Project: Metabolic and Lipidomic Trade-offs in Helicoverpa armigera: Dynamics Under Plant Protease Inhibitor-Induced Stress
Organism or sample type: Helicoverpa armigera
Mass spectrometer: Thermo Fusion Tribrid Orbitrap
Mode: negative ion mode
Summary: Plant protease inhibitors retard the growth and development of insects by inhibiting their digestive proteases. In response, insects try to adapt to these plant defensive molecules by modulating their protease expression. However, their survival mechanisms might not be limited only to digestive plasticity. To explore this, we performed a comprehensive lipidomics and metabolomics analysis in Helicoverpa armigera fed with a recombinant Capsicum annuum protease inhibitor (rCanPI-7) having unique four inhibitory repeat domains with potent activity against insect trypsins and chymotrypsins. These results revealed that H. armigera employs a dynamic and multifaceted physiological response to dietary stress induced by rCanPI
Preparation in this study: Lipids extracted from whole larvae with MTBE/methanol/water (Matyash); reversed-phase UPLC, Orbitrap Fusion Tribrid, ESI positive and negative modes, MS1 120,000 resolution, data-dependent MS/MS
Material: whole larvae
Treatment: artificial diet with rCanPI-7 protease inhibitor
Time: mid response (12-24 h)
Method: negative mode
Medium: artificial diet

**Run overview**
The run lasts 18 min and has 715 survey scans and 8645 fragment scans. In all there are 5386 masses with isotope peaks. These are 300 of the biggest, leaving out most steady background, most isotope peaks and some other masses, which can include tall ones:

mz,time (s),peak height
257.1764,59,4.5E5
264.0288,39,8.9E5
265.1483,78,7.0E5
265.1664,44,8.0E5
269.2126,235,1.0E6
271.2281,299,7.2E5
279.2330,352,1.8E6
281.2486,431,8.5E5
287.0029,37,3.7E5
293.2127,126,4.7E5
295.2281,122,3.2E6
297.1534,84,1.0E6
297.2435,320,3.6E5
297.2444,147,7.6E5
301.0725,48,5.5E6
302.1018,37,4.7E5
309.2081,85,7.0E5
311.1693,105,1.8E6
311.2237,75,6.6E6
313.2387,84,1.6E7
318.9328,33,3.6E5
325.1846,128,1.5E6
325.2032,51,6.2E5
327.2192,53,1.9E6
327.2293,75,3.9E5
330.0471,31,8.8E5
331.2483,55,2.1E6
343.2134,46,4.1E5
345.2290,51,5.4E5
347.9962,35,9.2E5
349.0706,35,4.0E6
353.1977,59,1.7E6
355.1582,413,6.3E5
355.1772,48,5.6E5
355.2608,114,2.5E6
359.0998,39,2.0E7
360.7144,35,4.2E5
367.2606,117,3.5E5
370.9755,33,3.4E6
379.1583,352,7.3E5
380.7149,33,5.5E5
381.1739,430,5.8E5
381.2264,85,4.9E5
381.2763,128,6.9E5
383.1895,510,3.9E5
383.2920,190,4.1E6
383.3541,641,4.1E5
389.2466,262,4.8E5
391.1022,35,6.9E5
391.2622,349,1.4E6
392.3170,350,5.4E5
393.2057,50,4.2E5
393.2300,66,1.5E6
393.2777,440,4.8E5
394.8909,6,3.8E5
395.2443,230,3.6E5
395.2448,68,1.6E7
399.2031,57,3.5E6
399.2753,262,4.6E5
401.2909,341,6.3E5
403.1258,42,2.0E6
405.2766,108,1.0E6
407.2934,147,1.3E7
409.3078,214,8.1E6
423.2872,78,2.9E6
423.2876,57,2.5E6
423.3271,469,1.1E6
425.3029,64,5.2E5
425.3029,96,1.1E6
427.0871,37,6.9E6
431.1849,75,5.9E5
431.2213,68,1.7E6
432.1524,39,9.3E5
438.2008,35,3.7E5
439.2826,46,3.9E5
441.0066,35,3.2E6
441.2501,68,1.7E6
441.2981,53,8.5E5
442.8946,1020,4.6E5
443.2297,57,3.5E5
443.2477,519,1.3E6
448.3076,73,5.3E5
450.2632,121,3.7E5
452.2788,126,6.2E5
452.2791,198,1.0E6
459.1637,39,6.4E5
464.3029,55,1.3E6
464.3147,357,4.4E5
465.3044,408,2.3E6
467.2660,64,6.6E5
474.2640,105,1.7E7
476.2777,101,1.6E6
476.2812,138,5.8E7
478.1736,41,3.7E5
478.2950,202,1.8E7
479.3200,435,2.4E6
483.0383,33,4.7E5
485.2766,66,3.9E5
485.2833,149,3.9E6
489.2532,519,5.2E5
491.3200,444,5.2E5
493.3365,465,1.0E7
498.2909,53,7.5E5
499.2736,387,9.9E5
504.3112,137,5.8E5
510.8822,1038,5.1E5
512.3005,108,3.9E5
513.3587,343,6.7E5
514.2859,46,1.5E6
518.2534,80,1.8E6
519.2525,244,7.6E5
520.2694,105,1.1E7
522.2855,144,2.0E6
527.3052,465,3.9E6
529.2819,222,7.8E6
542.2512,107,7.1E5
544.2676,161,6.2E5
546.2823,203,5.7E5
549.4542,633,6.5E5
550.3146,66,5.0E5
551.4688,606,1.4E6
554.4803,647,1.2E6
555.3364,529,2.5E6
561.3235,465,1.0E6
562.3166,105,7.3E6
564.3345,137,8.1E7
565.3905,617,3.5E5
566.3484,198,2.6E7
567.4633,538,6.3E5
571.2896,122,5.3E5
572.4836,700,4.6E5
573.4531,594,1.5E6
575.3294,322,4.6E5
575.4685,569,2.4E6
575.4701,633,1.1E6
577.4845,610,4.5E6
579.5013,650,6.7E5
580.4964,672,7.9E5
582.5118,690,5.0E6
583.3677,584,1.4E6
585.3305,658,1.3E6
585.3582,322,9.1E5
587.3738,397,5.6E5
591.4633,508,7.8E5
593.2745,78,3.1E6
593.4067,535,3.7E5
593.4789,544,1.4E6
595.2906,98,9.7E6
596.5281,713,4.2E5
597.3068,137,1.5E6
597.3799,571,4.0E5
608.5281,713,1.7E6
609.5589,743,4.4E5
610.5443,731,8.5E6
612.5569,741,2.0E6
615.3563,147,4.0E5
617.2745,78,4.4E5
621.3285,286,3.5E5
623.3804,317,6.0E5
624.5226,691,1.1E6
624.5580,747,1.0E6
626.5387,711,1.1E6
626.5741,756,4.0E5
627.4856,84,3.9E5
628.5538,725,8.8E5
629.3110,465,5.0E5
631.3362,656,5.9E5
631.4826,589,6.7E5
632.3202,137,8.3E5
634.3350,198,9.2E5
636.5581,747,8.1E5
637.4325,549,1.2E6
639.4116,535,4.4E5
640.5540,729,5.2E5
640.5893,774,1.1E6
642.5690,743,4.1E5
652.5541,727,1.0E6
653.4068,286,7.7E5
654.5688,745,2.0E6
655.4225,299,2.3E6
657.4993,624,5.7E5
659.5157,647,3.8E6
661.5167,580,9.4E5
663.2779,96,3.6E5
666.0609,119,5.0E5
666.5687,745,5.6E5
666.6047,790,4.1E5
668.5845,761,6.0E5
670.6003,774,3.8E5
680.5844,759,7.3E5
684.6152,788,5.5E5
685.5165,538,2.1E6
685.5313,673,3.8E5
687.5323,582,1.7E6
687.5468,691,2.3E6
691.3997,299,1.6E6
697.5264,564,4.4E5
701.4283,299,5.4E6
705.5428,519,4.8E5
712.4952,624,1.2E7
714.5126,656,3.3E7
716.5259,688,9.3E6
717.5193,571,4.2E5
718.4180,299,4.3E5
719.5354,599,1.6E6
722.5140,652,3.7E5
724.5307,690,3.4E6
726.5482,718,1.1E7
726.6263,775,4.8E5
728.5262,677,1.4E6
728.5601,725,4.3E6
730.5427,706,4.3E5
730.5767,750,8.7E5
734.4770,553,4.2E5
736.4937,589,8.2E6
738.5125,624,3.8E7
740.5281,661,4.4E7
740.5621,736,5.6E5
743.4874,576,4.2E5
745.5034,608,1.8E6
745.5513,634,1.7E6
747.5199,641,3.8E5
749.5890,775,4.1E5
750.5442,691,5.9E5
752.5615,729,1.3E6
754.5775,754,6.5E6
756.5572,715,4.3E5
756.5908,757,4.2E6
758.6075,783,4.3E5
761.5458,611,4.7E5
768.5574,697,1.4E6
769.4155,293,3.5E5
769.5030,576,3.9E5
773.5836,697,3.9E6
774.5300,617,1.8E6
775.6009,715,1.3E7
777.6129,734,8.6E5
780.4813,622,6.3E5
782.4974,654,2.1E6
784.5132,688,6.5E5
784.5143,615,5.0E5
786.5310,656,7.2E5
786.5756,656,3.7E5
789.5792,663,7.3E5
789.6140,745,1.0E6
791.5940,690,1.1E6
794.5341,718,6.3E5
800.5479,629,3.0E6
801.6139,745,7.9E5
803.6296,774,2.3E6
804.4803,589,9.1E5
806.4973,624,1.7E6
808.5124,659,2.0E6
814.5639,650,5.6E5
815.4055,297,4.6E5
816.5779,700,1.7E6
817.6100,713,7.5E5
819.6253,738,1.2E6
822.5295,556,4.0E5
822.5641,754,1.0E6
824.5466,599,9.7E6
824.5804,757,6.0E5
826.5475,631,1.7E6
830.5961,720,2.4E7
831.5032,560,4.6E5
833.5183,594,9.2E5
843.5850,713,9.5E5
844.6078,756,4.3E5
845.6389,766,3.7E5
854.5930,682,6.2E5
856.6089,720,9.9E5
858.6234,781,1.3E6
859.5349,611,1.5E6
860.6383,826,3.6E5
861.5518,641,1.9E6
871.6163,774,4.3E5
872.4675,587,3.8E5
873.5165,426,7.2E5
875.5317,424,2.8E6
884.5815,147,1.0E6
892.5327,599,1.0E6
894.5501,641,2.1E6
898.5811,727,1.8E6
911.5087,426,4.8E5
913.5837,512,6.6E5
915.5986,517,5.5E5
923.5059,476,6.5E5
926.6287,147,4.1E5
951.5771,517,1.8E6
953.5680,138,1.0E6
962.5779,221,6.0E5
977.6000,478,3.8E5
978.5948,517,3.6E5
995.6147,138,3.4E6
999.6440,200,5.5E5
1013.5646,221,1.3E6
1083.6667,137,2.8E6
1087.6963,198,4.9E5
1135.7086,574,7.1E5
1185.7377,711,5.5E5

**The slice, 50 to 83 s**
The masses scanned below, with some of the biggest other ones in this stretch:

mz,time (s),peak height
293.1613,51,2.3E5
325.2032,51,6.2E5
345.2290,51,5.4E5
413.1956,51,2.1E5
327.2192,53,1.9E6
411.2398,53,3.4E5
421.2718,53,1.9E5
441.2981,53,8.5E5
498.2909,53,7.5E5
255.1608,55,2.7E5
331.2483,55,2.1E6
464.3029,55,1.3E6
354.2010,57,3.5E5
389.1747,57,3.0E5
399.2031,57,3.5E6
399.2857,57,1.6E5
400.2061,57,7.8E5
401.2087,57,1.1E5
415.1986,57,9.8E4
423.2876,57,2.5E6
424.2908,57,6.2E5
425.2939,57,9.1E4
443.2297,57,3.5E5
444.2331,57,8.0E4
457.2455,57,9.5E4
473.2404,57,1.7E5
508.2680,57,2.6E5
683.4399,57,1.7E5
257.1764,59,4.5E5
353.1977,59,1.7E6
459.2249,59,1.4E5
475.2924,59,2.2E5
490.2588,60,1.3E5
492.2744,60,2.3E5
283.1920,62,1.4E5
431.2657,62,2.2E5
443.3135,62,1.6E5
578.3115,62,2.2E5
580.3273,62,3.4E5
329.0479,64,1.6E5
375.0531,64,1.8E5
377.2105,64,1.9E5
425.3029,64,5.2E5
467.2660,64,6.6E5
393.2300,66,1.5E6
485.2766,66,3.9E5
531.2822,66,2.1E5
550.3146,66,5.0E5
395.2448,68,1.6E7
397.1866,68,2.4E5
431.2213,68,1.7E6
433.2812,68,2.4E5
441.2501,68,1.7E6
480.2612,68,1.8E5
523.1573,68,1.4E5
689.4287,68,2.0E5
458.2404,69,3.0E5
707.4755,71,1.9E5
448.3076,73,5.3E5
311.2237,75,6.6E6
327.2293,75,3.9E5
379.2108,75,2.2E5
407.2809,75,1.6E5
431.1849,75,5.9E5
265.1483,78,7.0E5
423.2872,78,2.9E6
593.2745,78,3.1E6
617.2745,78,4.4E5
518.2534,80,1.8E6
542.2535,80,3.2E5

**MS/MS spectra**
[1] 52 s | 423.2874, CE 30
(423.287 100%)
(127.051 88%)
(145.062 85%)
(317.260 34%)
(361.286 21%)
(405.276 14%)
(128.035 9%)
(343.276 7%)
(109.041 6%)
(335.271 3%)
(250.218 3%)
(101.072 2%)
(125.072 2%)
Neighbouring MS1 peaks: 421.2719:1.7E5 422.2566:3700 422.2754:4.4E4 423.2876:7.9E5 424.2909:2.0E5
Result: Likely formula C23H40N2O5 ([M-H]-, ion C23H39N2O5-). Estimated probability 0.98. Likely class: Carboxylic acids and derivatives.
Peak assignments:
109.041 C5H5N2O-
127.051 C5H7N2O2-
128.035 C5H6NO3-
145.062 C5H9N2O3-
317.260 C20H33N2O-
343.276 C22H35N2O- (CH4O4 lost)
361.286 C22H37N2O2- (CH2O3 lost)
405.276 C23H37N2O4- (H2O lost)
423.287 precursor

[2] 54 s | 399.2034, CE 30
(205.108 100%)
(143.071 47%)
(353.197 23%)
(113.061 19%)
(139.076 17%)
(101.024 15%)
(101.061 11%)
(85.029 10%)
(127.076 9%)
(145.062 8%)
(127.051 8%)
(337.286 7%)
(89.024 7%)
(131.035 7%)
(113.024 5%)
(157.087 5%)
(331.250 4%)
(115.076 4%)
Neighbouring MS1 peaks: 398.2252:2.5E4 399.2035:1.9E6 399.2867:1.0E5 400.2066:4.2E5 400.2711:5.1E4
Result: Composition C20H31O8-; not identified further. Estimated probability 0.99.
Peak assignments:
85.029 C4H5O2-
89.024 C3H5O3-
101.024 C4H5O3-
101.061 C5H9O2-
113.024 C5H5O3-
113.061 C6H9O2-
127.076 C7H11O2-
131.035 C5H7O4-
139.076 C8H11O2-
143.071 C7H11O3-
157.087 C8H13O3-
205.108 C9H17O5-
353.197 C19H29O6- (CH2O2 lost)

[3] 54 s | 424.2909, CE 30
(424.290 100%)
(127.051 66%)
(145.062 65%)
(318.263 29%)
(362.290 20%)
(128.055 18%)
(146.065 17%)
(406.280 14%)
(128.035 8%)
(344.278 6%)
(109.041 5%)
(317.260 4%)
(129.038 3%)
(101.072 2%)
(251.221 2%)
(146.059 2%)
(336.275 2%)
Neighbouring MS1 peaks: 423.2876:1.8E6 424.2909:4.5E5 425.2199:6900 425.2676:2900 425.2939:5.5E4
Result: Likely formula C23H40N2O5 ([M-H]-, ion C23H39N2O5-). Estimated probability 0.90. Likely class: Carboxylic acids and derivatives. What was isolated is the M+1 isotope of that ion.

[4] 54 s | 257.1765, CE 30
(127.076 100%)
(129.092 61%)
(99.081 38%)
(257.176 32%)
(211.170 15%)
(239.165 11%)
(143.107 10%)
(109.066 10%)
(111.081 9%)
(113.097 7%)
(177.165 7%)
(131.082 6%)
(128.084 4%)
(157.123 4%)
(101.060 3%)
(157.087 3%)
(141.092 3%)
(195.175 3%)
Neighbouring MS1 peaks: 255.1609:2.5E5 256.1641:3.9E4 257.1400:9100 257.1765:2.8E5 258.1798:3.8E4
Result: Composition C14H25O4-; not identified further. Estimated probability 1.00.
Peak assignments:
99.081 C6H11O-
109.066 C7H9O-
111.081 C7H11O-
113.097 C7H13O-
127.076 C7H11O2-
129.092 C7H13O2-
143.107 C8H15O2-
177.165 C13H21- (CH4O4 lost)
211.170 C13H23O2- (CH2O2 lost)
239.165 C14H23O3- (H2O lost)
257.176 precursor

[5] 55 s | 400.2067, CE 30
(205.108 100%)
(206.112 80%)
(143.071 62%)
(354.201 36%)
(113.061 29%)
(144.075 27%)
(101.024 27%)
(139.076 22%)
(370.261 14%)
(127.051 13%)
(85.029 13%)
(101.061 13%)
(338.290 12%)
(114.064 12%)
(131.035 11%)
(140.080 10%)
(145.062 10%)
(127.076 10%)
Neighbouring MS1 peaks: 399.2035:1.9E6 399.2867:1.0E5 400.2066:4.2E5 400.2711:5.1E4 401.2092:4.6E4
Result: Composition C20H31O8-; not identified further. What was isolated is the M+1 isotope of that ion. Estimated probability 0.97.

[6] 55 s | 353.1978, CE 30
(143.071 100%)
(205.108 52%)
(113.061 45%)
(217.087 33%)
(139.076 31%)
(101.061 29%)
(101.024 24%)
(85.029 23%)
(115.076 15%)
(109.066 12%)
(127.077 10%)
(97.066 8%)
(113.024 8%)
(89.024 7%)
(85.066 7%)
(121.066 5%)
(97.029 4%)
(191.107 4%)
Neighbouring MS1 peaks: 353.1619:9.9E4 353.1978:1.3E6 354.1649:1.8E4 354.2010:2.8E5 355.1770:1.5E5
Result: Appears at about the same time as scan 2, and together they fit one molecule, C19H30O6, as [M+HCOO]- there and [M-H]- here. The ion is then C19H29O6-.
Peak assignments:
85.029 C4H5O2-
85.066 C5H9O-
89.024 C3H5O3-
97.066 C6H9O-
101.024 C4H5O3-
101.061 C5H9O2-
109.066 C7H9O-
113.024 C5H5O3-
113.061 C6H9O2-
115.076 C6H11O2-
121.066 C8H9O-
127.077 C7H11O2-
139.076 C8H11O2-
143.071 C7H11O3-
205.108 C9H17O5-

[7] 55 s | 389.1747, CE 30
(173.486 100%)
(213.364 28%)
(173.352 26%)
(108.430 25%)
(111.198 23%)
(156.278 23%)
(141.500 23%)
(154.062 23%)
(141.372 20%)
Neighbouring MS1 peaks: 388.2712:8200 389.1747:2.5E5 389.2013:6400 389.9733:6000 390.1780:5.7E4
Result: Appears at about the same time as scan 2, and together they fit one molecule, C19H30O6, as [M+HCOO]- there and [M+Cl]- here. That would make the ion C19H30ClO6-.

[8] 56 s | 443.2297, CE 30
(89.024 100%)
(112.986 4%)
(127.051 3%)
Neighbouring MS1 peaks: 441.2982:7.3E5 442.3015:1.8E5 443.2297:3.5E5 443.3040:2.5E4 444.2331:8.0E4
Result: Best ion formula, uncertain: C22H35O9-. This ion alone may not settle the call. Estimated probability 0.73.
Peak assignments:
89.024 C3H5O3-

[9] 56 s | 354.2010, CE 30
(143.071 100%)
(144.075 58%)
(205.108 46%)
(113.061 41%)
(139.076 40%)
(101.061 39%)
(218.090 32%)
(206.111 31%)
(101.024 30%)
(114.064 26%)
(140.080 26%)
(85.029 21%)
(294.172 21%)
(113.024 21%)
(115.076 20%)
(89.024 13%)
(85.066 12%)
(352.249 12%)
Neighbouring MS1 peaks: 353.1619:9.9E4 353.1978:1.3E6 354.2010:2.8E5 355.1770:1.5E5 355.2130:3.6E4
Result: Likely formula C19H30O6 ([M-H]-, ion C19H29O6-). What was isolated is the M+1 isotope of that ion. Estimated probability 0.81.

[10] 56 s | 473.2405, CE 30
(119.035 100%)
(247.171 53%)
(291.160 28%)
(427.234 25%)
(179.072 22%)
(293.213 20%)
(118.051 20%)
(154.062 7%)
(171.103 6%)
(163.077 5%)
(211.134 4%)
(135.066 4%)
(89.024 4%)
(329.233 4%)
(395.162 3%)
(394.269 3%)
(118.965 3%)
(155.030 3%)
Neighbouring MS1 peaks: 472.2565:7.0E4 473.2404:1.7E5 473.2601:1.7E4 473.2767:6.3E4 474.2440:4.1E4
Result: Best ion formula, uncertain: C23H37O10-. Estimated probability 0.65.
Peak assignments:
119.035 C4H7O4-
135.066 C5H11O4-
163.077 C10H11O2-
171.103 C9H15O3-
179.072 C10H11O3-
211.134 C12H19O3-
247.171 C16H23O2-
291.160 C17H23O4-
293.213 C18H29O3-
427.234 C22H35O8- (CH2O2 lost)

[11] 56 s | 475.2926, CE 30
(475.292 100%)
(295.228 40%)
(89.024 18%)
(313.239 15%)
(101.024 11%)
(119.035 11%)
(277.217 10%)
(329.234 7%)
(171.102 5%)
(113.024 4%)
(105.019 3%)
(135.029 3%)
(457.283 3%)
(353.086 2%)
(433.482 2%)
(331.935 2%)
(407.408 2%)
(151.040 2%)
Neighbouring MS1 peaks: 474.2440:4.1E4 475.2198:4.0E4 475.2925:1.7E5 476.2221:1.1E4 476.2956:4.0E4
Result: Likely formula C24H44O9 ([M-H]-, ion C24H43O9-). Estimated probability 0.99. Likely class: Fatty Acyls.
Peak assignments:
89.024 C3H5O3-
101.024 C4H5O3-
105.019 C3H5O4-
113.024 C5H5O3-
119.035 C4H7O4-
135.029 C4H7O5-
151.040 C8H7O3-
171.102 C9H15O3-
277.217 C18H29O2-
295.228 C18H31O3-
313.239 C18H33O4-
329.234 C18H33O5-
457.283 C24H41O8- (H2O lost)
475.292 precursor
Possible structures for C24H44O9 [M-H]- (probability):
7% CCCCCC=CCC(OC1OC(CO)C(O)C(O)C1O)C(O)CCCCCCCC(=O)O (in silico)
3% CCCCCC=CCC(O)C(CCCCCCCC(=O)O)OC1OC(CO)C(O)C(O)C1O (in silico)
90% none of these

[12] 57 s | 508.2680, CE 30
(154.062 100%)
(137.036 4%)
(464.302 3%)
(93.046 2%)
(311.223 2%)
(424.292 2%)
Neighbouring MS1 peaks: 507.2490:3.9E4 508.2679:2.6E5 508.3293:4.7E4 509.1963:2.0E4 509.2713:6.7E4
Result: Composition C23H43NO9P-; not identified further. A better scan would help confirm this.

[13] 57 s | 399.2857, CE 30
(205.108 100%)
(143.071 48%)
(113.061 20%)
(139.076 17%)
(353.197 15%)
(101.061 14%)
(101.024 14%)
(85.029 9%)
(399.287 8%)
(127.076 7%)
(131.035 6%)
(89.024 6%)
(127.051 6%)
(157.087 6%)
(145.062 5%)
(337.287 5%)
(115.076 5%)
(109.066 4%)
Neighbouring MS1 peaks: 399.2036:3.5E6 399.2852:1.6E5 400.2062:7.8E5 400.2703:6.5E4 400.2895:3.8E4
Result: Likely formula C21H40N2O5 ([M-H]-, ion C21H39N2O5-). A better scan would help confirm this. Estimated probability 0.92. The spectrum may be mixed.
Peak assignments:
85.029 C4H5O2-
89.024 C3H5O3-
101.024 C4H5O3-
101.061 C5H9O2-
113.061 C6H9O2-
115.076 C6H11O2-
127.051 C5H7N2O2-
127.076 C7H11O2-
131.035 C5H7O4-
139.076 C8H11O2-
143.071 C7H11O3-
145.062 C5H9N2O3-
157.087 C8H13O3-
205.108 C9H17O5-
337.287 C20H37N2O2- (CH2O3 lost)
399.287 precursor
Possible structures for C21H40N2O5 [M-H]- (probability):
4% NC(=O)CCC(NC(=O)CCCCCCCCCCCCCCCO)C(=O)O (in silico)
4% CCCCCCCCC(O)CCCCCCC(=O)NC(CCC(N)=O)C(=O)O (in silico)
3% CCCCCCC(O)CCCCCCCCC(=O)NC(CCC(N)=O)C(=O)O (in silico)
89% none of these

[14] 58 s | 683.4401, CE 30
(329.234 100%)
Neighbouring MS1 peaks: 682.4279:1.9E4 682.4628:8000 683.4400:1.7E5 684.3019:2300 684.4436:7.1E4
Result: Ranked ion formulas (unconfirmed): C37H63O11-, score 0.82; C38H59N4O7-, score 0.15. If right, neutral C37H64O11, [M-H]-.

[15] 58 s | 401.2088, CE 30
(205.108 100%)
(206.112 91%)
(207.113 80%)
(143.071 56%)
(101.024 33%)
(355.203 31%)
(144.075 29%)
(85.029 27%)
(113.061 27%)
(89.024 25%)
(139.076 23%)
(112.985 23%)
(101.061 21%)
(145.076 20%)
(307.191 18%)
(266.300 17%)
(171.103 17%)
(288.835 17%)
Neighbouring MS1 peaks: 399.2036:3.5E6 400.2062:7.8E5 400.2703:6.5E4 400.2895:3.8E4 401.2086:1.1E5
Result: Best ion formula, uncertain: C20H31O8-. What was isolated is the M+2 isotope of that ion.

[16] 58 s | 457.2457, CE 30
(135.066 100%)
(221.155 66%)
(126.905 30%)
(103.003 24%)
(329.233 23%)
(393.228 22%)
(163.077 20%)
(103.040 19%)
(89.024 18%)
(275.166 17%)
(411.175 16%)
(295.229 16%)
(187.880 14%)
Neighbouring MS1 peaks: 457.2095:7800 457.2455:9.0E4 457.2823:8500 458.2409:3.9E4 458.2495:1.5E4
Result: Best ion formula, uncertain: C23H38ClN2O5-. This ion alone may not settle the call. Estimated probability 0.63.
Peak assignments:
89.024 C3H5O3-
103.003 C3H3O4-
103.040 C4H7O3-
135.066 C5H11O4-
163.077 C10H11O2-
221.155 C14H21O2-
275.166 C17H23O3-
295.229 C18H31O3-
329.233 C18H33O5-

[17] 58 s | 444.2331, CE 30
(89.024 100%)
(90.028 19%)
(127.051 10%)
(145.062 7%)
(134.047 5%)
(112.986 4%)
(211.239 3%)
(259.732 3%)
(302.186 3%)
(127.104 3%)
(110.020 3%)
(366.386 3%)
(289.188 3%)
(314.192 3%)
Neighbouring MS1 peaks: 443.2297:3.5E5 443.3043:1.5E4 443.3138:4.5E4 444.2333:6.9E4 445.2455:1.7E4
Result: Ranked ion formulas (unconfirmed): C24H34N3O3S-, score 0.15.

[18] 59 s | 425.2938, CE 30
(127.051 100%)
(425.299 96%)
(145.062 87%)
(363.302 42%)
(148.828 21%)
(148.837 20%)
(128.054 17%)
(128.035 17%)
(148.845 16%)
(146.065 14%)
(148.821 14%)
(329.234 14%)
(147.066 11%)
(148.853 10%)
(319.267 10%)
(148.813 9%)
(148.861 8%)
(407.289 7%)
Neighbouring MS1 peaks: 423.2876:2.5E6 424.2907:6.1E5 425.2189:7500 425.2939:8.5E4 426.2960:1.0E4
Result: Likely formula C23H40N2O5 ([M-H]-, ion C23H39N2O5-). What was isolated is the M+2 isotope of that ion. Estimated probability 0.76.

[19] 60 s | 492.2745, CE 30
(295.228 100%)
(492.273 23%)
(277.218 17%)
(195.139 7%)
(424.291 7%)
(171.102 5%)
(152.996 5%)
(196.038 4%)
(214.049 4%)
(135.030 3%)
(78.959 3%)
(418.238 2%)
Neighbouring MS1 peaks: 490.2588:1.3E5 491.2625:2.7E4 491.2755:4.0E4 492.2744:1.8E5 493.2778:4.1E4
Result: Tentatively the lipid LPE 18:2;O (C23H44NO8P, [M-H]-). Estimated probability 0.91.
Peak assignments:
152.996 C3H6O5P-
171.102 C9H15O3-
195.139 C12H19O2-
196.038 C5H11NO5P-
277.218 C18H29O2-
295.228 C18H31O3-
492.273 precursor

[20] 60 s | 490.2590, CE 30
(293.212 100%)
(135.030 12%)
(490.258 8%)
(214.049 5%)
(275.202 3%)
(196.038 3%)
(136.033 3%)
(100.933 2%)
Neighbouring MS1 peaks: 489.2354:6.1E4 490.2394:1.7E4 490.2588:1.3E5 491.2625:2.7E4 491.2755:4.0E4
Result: Composition C23H41NO8P-; not identified further. Estimated probability 0.99. Likely class: Glycerophospholipids.
Peak assignments:
135.030 C4H7O5-
214.049 C5H13NO6P-
293.212 C18H29O3-
490.258 precursor

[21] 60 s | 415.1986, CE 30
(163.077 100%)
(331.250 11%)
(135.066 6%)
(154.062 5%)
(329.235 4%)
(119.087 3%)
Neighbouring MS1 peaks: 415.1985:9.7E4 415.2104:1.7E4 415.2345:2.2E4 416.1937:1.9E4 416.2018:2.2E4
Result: Ranked ion formulas (unconfirmed): C21H27N4O5-, score 0.45.

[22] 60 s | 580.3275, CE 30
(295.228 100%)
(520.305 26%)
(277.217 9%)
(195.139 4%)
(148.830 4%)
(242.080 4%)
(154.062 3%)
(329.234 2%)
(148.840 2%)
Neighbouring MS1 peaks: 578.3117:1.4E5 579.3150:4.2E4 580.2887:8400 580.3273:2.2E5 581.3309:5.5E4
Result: Tentatively the lipid LPC 18:2;O (C26H50NO8P, [M+HCOO]-). Estimated probability 0.95.
Peak assignments:
195.139 C12H19O2-
277.217 C18H29O2-
295.228 C18H31O3-
520.305 C25H47NO8P- (C2H4O2 lost)

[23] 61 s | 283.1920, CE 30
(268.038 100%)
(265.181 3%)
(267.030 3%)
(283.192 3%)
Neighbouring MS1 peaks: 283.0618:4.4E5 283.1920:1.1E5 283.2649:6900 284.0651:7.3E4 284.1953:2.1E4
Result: Composition C16H27O4-; not identified further. A better scan would help confirm this. Some main peaks are unassigned, so the spectrum may be mixed. The spectrum may be mixed.

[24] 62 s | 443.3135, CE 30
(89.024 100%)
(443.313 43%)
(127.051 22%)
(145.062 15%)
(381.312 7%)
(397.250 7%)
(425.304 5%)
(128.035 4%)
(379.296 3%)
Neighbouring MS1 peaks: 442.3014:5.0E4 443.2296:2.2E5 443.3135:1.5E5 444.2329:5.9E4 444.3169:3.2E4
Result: Composition C23H43N2O6-; not identified further. This ion alone may not settle the call. Estimated probability 0.96.
Peak assignments:
89.024 C3H5O3-
127.051 C5H7N2O2-
145.062 C5H9N2O3-
381.312 C22H41N2O3- (CH2O3 lost)
425.304 C23H41N2O5- (H2O lost)
443.313 precursor

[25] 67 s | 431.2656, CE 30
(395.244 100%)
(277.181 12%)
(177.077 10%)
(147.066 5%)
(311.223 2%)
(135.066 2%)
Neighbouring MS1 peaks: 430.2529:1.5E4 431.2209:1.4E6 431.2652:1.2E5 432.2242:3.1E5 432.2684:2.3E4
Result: Best ion formula, uncertain: C22H39O8-. Estimated probability 0.68. The spectrum may be mixed.
Peak assignments:
147.066 C6H11O4-
177.077 C7H13O5-
395.244 C22H35O6- (2 H2O lost)

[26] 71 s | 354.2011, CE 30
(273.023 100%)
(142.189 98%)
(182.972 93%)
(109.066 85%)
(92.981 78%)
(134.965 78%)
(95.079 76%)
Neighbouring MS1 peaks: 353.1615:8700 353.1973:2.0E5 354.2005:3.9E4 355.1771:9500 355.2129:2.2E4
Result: Composition C19H29O6-; not identified further. What was isolated is the M+1 isotope of that ion.

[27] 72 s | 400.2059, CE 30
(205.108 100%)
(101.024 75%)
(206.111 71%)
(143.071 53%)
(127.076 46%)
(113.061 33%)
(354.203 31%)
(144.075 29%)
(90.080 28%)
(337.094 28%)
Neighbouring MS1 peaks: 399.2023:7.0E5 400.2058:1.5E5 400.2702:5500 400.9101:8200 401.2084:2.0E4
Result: Composition C20H31O8-; not identified further. What was isolated is the M+1 isotope of that ion. Estimated probability 0.97.

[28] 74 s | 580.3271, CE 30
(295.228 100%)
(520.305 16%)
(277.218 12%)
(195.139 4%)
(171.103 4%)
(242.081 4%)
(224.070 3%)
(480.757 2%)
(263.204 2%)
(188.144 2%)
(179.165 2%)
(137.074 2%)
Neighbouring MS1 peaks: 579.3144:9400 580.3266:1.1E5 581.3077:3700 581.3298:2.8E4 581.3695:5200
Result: Tentatively the lipid LPC 18:2;O (C26H50NO8P, [M+HCOO]-). Estimated probability 0.95.
Peak assignments:
171.103 C9H15O3-
195.139 C12H19O2-
242.081 C7H17NO6P-
277.218 C18H29O2-
295.228 C18H31O3-
520.305 C25H47NO8P- (C2H4O2 lost)

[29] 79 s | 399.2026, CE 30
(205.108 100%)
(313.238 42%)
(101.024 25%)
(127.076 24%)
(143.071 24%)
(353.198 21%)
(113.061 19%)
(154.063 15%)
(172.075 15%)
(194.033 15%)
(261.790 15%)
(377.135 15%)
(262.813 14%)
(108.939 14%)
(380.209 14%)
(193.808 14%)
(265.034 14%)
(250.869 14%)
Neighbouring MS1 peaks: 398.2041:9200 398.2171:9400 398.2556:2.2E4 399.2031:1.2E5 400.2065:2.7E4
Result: Best ion formula, uncertain: C20H31O8-. Estimated probability 0.79.
Peak assignments:
101.024 C4H5O3-
113.061 C6H9O2-
127.076 C7H11O2-
143.071 C7H11O3-
154.063 C8H10O3-•
205.108 C9H17O5-
353.198 C19H29O6- (CH2O2 lost)

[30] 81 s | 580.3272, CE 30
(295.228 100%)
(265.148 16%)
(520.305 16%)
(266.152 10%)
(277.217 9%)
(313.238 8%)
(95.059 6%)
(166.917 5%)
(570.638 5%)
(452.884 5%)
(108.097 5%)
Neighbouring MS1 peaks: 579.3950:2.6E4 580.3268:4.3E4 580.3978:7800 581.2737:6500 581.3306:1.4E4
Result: Tentatively the lipid LPC 18:2;O (C26H50NO8P, [M+HCOO]-). Estimated probability 0.65.
Peak assignments:
265.148 C18H19NO-•
266.152 C11H25NO4P-
277.217 C18H29O2-
295.228 C18H31O3-
313.238 C18H33O4-
520.305 C25H47NO8P- (C2H4O2 lost)

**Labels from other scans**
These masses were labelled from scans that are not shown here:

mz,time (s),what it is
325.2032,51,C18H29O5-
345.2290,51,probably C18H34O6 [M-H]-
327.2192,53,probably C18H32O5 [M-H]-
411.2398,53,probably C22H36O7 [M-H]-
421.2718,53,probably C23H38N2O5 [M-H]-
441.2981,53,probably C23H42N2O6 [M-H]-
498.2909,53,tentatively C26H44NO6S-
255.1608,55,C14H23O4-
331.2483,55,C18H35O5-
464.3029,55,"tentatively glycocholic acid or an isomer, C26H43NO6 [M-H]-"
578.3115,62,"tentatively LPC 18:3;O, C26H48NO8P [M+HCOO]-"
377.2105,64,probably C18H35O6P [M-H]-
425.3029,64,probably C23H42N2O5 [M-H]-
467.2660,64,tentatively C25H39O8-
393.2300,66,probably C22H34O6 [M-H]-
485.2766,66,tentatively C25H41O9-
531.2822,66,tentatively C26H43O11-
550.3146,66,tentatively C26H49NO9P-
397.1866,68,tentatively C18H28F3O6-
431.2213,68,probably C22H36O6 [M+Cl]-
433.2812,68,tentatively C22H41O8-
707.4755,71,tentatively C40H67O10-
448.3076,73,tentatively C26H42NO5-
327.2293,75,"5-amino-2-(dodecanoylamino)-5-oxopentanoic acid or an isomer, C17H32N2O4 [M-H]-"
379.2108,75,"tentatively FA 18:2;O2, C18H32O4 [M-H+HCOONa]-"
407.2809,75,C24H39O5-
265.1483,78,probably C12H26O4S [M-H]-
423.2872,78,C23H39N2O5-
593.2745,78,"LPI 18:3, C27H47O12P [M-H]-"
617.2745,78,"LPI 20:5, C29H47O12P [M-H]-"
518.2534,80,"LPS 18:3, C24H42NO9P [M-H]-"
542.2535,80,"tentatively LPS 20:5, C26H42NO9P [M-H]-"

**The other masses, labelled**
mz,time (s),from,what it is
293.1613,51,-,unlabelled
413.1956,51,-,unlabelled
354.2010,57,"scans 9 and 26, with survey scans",probably an isotope peak of 353.1977
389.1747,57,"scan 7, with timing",probably [M+Cl]- of the molecule that gives 399.2031 (C19H30O6)
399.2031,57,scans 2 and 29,"C20H31O8-, which with 353.1977 and 389.1747 fits [M+HCOO]- of C19H30O6"
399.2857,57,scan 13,probably C21H40N2O5 [M-H]- (the spectrum may be mixed)
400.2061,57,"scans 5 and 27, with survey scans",probably an isotope peak of 399.2031
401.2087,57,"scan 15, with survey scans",probably an isotope peak of 399.2031
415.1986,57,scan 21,unlabelled
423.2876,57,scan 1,probably C23H40N2O5 [M-H]-
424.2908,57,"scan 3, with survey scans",probably an isotope peak of 423.2876
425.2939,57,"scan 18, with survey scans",probably an isotope peak of 423.2876
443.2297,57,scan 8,tentatively C22H35O9-
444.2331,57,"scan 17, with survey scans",probably an isotope peak of 443.2297
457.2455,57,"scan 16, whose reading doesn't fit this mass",unlabelled
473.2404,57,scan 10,tentatively C23H37O10-
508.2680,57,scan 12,probably C23H43NO9P-
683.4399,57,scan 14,unlabelled
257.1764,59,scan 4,C14H25O4-
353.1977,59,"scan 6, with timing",probably [M-H]- of the molecule that gives 399.2031 (C19H30O6)
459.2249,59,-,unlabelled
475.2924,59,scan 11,probably C24H44O9 [M-H]-
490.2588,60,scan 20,C23H41NO8P-
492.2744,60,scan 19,"tentatively LPE 18:2;O, C23H44NO8P [M-H]-"
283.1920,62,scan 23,probably C16H27O4- (the spectrum may be mixed)
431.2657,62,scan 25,tentatively C22H39O8- (the spectrum may be mixed)
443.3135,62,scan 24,probably C23H43N2O6-
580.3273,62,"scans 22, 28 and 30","tentatively LPC 18:2;O, C26H50NO8P [M+HCOO]-"
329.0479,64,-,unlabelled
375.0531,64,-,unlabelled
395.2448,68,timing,probably [M-H]- of the molecule that gives 431.2213 (C22H36O6)
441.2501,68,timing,probably [M+HCOO]- of the molecule that gives 431.2213 (C22H36O6)
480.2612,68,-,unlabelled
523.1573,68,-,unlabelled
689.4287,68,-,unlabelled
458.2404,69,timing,probably [M+NO3]- of the molecule that gives 431.2213 (C22H36O6)
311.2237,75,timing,probably [M-H]- of the molecule that gives 379.2108 (tentatively FA 18:2;O2)
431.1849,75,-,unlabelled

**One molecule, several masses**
- At 57 s, 3 masses probably come from one molecule, C19H30O6: 399.2031 [M+HCOO]-, 353.1977 [M-H]- and 389.1747 [M+Cl]-.
- At 68 s, 4 masses probably come from one molecule, C22H36O6: 431.2213 [M+Cl]-, 395.2448 [M-H]-, 441.2501 [M+HCOO]- and 458.2404 [M+NO3]-.
- At 75 s, 2 masses probably come from one molecule, tentatively FA 18:2;O2 (C18H32O4): 379.2108 [M-H+HCOONa]- and 311.2237 [M-H]-.